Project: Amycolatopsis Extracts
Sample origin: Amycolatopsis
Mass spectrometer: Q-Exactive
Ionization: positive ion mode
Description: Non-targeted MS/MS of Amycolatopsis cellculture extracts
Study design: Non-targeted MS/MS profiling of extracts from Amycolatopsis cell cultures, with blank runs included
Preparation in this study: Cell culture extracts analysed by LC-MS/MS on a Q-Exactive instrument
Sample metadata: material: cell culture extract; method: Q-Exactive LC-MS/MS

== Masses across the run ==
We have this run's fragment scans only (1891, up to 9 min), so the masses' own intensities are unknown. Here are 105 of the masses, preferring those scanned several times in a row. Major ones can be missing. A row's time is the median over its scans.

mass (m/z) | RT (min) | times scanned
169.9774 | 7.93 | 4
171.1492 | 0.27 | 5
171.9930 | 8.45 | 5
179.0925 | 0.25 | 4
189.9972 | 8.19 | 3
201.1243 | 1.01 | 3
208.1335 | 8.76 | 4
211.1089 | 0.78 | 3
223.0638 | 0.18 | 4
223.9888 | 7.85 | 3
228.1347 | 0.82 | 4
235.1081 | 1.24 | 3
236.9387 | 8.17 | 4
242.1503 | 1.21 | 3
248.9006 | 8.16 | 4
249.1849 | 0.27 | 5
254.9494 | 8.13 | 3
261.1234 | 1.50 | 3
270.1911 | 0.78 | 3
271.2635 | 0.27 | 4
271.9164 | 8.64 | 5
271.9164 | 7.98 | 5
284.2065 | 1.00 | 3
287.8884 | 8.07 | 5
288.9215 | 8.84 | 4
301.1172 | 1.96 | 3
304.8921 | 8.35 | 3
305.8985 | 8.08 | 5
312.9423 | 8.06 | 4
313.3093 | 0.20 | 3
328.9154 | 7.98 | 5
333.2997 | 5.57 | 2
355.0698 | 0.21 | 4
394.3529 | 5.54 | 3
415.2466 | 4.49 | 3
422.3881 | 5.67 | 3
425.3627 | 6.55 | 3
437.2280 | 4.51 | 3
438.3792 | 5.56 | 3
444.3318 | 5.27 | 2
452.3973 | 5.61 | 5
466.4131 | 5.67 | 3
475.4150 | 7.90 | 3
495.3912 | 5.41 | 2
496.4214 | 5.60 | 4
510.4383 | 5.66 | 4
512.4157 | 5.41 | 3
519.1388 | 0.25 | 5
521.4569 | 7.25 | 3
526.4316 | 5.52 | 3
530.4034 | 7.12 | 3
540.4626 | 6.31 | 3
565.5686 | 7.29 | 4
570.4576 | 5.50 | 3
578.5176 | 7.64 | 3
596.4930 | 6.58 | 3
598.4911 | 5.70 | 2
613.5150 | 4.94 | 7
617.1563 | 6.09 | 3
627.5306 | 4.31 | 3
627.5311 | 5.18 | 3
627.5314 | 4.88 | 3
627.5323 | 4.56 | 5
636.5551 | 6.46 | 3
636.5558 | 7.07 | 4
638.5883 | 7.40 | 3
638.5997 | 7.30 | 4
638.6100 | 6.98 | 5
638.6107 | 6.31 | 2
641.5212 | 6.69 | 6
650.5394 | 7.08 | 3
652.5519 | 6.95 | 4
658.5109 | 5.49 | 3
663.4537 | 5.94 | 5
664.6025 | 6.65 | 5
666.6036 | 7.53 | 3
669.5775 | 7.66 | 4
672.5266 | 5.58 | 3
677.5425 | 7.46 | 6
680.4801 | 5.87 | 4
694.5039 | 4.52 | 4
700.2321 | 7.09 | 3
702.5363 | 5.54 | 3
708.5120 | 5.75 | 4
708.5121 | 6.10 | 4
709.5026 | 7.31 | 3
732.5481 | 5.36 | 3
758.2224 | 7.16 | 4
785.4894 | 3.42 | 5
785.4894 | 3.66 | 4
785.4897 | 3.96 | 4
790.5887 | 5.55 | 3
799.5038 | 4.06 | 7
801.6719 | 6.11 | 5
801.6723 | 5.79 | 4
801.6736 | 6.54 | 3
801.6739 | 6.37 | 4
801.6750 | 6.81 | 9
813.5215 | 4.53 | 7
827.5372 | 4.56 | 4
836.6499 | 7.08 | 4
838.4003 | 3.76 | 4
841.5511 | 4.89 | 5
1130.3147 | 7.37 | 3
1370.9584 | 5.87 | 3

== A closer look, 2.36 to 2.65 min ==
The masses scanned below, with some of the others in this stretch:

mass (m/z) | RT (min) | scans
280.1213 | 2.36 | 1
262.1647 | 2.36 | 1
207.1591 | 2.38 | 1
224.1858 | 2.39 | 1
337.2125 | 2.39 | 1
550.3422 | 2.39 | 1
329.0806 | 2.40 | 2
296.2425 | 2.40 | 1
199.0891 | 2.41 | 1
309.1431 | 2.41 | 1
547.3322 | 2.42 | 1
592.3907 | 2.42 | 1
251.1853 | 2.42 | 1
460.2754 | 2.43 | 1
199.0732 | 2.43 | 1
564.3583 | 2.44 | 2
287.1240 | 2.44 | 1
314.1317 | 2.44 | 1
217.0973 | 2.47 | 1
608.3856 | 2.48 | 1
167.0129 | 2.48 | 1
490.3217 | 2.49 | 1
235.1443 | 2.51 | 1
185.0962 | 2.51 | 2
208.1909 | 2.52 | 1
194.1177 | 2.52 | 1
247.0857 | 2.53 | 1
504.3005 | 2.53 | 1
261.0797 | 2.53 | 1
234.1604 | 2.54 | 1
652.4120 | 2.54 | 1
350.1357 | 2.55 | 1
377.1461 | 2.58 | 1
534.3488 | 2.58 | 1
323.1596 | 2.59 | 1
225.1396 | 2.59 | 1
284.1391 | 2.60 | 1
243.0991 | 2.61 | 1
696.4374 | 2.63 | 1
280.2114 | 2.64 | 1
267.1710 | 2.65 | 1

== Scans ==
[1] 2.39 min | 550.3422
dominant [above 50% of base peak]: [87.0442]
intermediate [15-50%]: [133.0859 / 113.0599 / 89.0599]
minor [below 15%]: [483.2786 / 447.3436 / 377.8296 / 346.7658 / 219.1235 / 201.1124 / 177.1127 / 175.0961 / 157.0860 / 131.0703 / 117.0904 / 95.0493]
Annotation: Assigned product ions: 133.0859 C6H13O3+, 113.0599 C6H9O2+, 89.0599 C4H9O2+, 87.0442 C4H7O2+. Ion C23H52NO13+, likely [M+NH4]+ of C23H48O13; structure open. Confidence 0.74.
Candidates for C23H48O13 [M+NH4]+, with the chance of each:
0.18 COC(O)COCCOCCOCCOCCOCCOCCOCCOCCOCCOCCO
0.04 OCCOCCOCCOCC(COCCOCCO)(COCCOCCO)COCCOCCO
0.78 other

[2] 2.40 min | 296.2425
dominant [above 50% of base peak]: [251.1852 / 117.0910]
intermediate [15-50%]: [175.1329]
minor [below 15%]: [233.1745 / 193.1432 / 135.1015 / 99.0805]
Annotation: Precursor loses C2H7N to 251.1852. Tentatively CCOCC(C)OCC(C)OCC(C)OCC(C)O (C14H30O5, [M+NH4]+). Confidence 0.62.
Candidates for C14H30O5 [M+NH4]+, with the chance of each:
0.62 CCOCC(C)OCC(C)OCC(C)OCC(C)O
0.06 2-[2-[2-(2-ethoxypropoxy)propoxy]propoxy]propan-1-ol, CCOC(C)COC(C)COC(C)COC(C)CO
0.32 other

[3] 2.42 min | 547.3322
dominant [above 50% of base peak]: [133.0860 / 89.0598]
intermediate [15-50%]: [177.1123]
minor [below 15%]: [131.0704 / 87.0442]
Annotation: Likely dodecaethylene glycol, OCCOCCOCCOCCOCCOCCOCCOCCOCCOCCOCCOCCO (C24H50O13, [M+H]+). Confidence 0.84. Likely class: Organooxygen compounds.
Candidates for C24H50O13 [M+H]+, with the chance of each:
0.84 dodecaethylene glycol, OCCOCCOCCOCCOCCOCCOCCOCCOCCOCCOCCOCCO
0.16 other

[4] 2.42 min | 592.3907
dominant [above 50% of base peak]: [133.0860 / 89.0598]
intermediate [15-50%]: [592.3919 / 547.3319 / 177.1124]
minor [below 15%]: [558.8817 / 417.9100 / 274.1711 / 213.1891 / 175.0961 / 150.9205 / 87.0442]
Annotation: Precursor loses C2H7N to 547.3319. Peaks explained: 547.3319 C24H51O13+, 177.1124 C8H17O4+, 133.0860 C6H13O3+, 89.0598 C4H9O2+, 87.0442 C4H7O2+. Ion C26H58NO13+, likely [M+NH4]+ of C26H54O13; structure open. Confidence 0.76.
Candidates for C26H54O13 [M+NH4]+, with the chance of each:
0.43 CCOCCOCCOCCOCCOCCOCCOCCOCCOCCOCCOCCOCCO
0.05 OCCOCCOCCOCCOCCOCCCCOCCOCCOCCOCCOCCOCCO
0.52 other

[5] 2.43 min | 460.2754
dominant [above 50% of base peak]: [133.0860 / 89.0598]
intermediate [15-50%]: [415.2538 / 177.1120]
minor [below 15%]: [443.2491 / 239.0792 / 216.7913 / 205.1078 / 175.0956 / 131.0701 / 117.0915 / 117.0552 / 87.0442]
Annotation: Ion C19H42NO11+, likely [M+NH4]+ of C19H38O11; structure open. Confidence 0.94. Likely class: Carboxylic acids and derivatives.
Candidates for C19H38O11 [M+NH4]+, with the chance of each:
0.18 O=COCCOCCOCCOCCOCCOCCOCCOCCOCCO (in silico)
0.12 O=C(O)CCOCCOCCOCCOCCOCCOCCOCCOCCO
0.70 other

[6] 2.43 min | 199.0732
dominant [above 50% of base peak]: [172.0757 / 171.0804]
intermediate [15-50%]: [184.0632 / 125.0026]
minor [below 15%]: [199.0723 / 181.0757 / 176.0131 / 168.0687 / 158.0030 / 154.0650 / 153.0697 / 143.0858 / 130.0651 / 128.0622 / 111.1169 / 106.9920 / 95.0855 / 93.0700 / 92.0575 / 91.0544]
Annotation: By mass alone: 143.0858 C11H11+, 130.0651 C9H8N+, 91.0544 C7H7+. Formula: undetermined. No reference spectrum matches.

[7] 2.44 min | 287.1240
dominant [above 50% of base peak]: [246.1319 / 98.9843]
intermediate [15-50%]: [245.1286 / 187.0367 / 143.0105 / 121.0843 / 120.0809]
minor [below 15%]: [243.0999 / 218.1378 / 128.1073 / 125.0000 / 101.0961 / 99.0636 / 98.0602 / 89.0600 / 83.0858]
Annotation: By mass alone: 120.0809 C8H10N+, 98.0602 C5H8NO+, 83.0858 C6H11+. Often a marker: 120.0809 (phenylalanine immonium); isomers are possible. Formula: undetermined. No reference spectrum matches.

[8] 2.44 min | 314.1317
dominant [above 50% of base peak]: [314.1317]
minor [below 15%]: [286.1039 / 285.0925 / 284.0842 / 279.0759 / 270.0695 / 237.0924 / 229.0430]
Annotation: Candidate ion formulas, none certain: C17H20N3OS+ 0.61; C19H21ClNO+ 0.21. If right, neutral C17H19N3OS, [M+H]+. Under C17H20N3OS+: assigned product ions: 284.0842 C15H14N3OS+, 270.0695 C14H12N3OS+, 229.0430 C12H9N2OS+. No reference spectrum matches.

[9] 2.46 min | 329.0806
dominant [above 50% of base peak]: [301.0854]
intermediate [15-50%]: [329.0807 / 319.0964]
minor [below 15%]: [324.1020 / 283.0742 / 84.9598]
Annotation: Precursor loses CO to 301.0854. Best ion formula, uncertain: C21H13O4+. Confidence 0.63.

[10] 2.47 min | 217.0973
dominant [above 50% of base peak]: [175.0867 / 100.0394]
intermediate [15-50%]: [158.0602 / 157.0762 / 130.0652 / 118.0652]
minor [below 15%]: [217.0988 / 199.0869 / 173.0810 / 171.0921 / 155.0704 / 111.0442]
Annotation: Precursor loses C2H2O to 175.0867, C2H4O2 to 157.0762. Assigned ions: 175.0867 C10H11N2O+, 157.0762 C10H9N2+, 118.0652 C8H8N+, 100.0394 C4H6NO2+. Likely N-Acetyl-beta-oxotryptamine, CC(=O)NCC(=O)c1c[nH]c2ccccc12 (C12H12N2O2, [M+H]+). Confidence 0.70. Likely class: Indoles and derivatives.
Candidates for C12H12N2O2 [M+H]+, with the chance of each:
0.70 N-Acetyl-beta-oxotryptamine, CC(=O)NCC(=O)c1c[nH]c2ccccc12
0.04 N-[(1S)-1-(1H-indol-3-yl)-2-oxoethyl]acetamide, CC(=O)NC(C=O)c1c[nH]c2ccccc12
0.26 other

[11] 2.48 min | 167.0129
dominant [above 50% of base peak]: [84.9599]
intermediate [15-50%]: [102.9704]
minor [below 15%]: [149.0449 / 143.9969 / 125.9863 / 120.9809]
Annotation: Probably not a sample metabolite as such: calcium adduct ion, CaC5H7N2O2+. Confidence 0.89.

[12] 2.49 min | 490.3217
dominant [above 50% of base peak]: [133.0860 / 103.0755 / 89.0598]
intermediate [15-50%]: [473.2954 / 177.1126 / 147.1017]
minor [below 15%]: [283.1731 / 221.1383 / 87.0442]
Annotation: Precursor loses NH3 to 473.2954. Likely COCCOCCOCCOCCOCCOCCOCCOCCOCCOCCO (C21H44O11, [M+NH4]+). Confidence 0.75.
Candidates for C21H44O11 [M+NH4]+, with the chance of each:
0.75 COCCOCCOCCOCCOCCOCCOCCOCCOCCOCCO
0.25 other

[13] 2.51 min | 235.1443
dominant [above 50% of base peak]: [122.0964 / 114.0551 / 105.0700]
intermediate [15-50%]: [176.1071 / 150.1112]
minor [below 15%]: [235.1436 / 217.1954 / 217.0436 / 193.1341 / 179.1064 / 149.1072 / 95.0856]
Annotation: Precursor loses C2H2O to 193.1341. Assigned product ions: 122.0964 C8H12N+, 114.0551 C5H8NO2+, 105.0700 C8H9+. Likely 3-acetamido-N-(2-phenylethyl)propanamide, CC(=O)NCCC(=O)NCCc1ccccc1 (C13H18N2O2, [M+H]+). Confidence 0.80.
Candidates for C13H18N2O2 [M+H]+, with the chance of each:
0.80 3-acetamido-N-(2-phenylethyl)propanamide, CC(=O)NCCC(=O)NCCc1ccccc1
0.20 other

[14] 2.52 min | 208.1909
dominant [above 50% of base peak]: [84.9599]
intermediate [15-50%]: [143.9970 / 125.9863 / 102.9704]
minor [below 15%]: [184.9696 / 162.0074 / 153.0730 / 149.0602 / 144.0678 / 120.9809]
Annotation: Best ion formula, uncertain: C10H26NO3+. The call may need more than this one scan. Some main peaks are unassigned, so the spectrum may be mixed.

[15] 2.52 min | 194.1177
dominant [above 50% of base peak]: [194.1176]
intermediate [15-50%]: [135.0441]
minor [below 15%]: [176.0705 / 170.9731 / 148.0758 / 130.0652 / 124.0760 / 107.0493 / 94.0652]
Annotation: Precursor loses C2H6O to 148.0758, C3H9N to 135.0441. [M]+ of C11H16NO2; a weak lead is (4-carboxyphenyl)methyl-trimethylazanium, C[N+](C)(C)Cc1ccc(C(=O)O)cc1 or something close to it. Confidence 0.51.
Candidates for C11H16NO2 [M]+, with the chance of each:
0.32 (4-carboxyphenyl)methyl-trimethylazanium, C[N+](C)(C)Cc1ccc(C(=O)O)cc1
0.06 (3-carboxyphenyl)methyl-trimethylazanium, C[N+](C)(C)Cc1cccc(C(=O)O)c1
0.62 other

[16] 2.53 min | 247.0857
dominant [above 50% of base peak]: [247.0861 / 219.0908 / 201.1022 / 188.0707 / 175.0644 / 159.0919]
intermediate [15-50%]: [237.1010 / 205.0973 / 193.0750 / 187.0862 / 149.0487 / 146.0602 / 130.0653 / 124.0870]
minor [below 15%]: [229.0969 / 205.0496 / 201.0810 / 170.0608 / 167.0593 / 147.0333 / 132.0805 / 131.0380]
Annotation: Probably not a sample metabolite as such: calcium adduct ion, CaC10H18NO2Na+. Confidence 0.62.

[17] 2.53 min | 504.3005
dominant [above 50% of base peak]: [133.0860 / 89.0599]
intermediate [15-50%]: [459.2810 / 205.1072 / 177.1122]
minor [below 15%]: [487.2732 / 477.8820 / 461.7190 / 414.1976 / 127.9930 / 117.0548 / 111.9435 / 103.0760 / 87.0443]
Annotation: Assigned product ions: 459.2810 C20H43O11+, 177.1122 C8H17O4+, 133.0860 C6H13O3+, 89.0599 C4H9O2+. Ion C21H46NO12+, likely [M+NH4]+ of C21H42O12; structure open. Confidence 0.98.
Candidates for C21H42O12 [M+NH4]+, with the chance of each:
0.15 O=C(O)CCOCCOCCOCCOCCOCCOCCOCCOCCOCCO
0.07 COC(=O)COCCOCCOCCOCCOCCOCCOCCOCCOCCO
0.78 other

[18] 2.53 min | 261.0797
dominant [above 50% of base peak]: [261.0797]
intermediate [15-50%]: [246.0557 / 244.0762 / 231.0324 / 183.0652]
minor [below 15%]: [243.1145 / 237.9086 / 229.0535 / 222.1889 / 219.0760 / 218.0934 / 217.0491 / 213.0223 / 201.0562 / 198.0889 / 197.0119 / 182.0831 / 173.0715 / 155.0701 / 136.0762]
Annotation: Assigned ions: 231.0324 C9H11O5S+, 229.0535 C10H13O4S+, 183.0652 C9H11O4+, 155.0701 C8H11O3+. Ion C11H17O5S+, likely [M+H]+ of C11H16O5S; structure open. Confidence 0.94.
Candidates for C11H16O5S [M+H]+, with the chance of each:
0.12 COc1cc([S+](C)[O-])c(OC)c(OC)c1OC (in silico)
0.88 other

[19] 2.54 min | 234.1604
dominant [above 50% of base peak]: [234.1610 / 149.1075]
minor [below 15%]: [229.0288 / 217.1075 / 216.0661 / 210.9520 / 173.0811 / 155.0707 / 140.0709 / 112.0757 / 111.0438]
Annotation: By mass alone: 149.1075 C9H13N2+. Candidate ion formulas, none certain: C13H20N3O+ 0.18. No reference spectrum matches.

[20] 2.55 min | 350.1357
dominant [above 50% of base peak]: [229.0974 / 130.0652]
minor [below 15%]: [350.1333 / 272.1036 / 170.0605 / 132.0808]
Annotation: By mass alone: 130.0652 C9H8N+. Often a marker: 130.0652 (indole methylene); isomers are possible. Candidate ion formulas, none certain: C16H20N3O6+ 0.43. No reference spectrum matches.

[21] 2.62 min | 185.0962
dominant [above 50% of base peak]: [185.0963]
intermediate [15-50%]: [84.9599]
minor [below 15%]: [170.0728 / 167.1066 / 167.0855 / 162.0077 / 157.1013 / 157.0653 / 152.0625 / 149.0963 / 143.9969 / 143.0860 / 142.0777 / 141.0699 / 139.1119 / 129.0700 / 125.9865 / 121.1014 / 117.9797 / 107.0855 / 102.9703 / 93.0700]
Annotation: Precursor loses H2O to 167.0855, CO to 157.1013, C2H4 to 157.0653. The ion is C13H13O+. Confidence 0.92.

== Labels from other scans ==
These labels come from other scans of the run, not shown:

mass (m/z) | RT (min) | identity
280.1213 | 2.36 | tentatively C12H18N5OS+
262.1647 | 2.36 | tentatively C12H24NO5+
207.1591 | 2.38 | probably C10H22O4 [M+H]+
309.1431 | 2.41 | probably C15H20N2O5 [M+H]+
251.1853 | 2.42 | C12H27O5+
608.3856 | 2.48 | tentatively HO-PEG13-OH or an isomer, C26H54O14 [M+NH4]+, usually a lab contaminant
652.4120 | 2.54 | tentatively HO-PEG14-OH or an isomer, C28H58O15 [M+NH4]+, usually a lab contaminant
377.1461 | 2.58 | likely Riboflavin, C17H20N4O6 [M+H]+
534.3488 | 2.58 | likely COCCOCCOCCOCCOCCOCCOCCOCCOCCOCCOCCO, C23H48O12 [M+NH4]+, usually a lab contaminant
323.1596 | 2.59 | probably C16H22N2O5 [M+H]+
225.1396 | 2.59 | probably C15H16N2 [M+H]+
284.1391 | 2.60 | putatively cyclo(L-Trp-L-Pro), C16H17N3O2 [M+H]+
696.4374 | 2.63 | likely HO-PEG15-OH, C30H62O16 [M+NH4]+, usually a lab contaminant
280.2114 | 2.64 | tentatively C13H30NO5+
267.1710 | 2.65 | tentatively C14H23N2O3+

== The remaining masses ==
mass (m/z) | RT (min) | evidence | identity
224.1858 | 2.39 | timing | probably [M+NH4]+ of the molecule that gives 207.1591 (C10H22O4)
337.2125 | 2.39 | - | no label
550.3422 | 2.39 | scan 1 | probably C23H48O13 [M+NH4]+, in a PEG-type series, so probably a contaminant
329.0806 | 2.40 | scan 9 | tentatively C21H13O4+
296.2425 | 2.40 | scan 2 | tentatively CCOCC(C)OCC(C)OCC(C)OCC(C)O, C14H30O5 [M+NH4]+, usually a lab contaminant
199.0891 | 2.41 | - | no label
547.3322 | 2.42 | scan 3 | likely dodecaethylene glycol, C24H50O13 [M+H]+, usually a lab contaminant
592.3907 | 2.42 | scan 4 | probably C26H54O13 [M+NH4]+, in a PEG-type series, so probably a contaminant
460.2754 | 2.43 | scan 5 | probably C19H38O11 [M+NH4]+, in a PEG-type series, so probably a contaminant
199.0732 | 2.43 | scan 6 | no label
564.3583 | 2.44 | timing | probably [M+NH4]+ of the molecule that gives 547.3322 (likely dodecaethylene glycol), usually a lab contaminant
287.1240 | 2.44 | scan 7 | no label
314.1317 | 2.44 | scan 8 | no label
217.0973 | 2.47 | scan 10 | likely N-Acetyl-beta-oxotryptamine, C12H12N2O2 [M+H]+
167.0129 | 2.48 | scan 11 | probably a calcium adduct ion
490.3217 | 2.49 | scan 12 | likely COCCOCCOCCOCCOCCOCCOCCOCCOCCOCCO, C21H44O11 [M+NH4]+, usually a lab contaminant
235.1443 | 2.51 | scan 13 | likely 3-acetamido-N-(2-phenylethyl)propanamide, C13H18N2O2 [M+H]+
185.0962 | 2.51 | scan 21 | C13H13O+
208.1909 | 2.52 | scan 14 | tentatively C10H26NO3+ (the spectrum may be mixed)
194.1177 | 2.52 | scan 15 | tentatively (4-carboxyphenyl)methyl-trimethylazanium or an isomer, C11H16NO2 [M]+, usually a lab contaminant
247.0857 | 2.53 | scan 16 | probably a calcium adduct ion
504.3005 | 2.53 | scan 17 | probably C21H42O12 [M+NH4]+, in a PEG-type series, so probably a contaminant
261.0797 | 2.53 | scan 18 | probably C11H16O5S [M+H]+
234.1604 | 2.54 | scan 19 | no label
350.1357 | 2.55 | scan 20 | no label
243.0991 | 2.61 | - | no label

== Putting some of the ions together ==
- At 2.38 min, 2 masses probably come from one molecule, C10H22O4: 207.1591 [M+H]+ and 224.1858 [M+NH4]+.
- At 2.42 min, 2 masses probably come from one molecule, likely dodecaethylene glycol (C24H50O13), usually a lab contaminant: 547.3322 [M+H]+ and 564.3583 [M+NH4]+.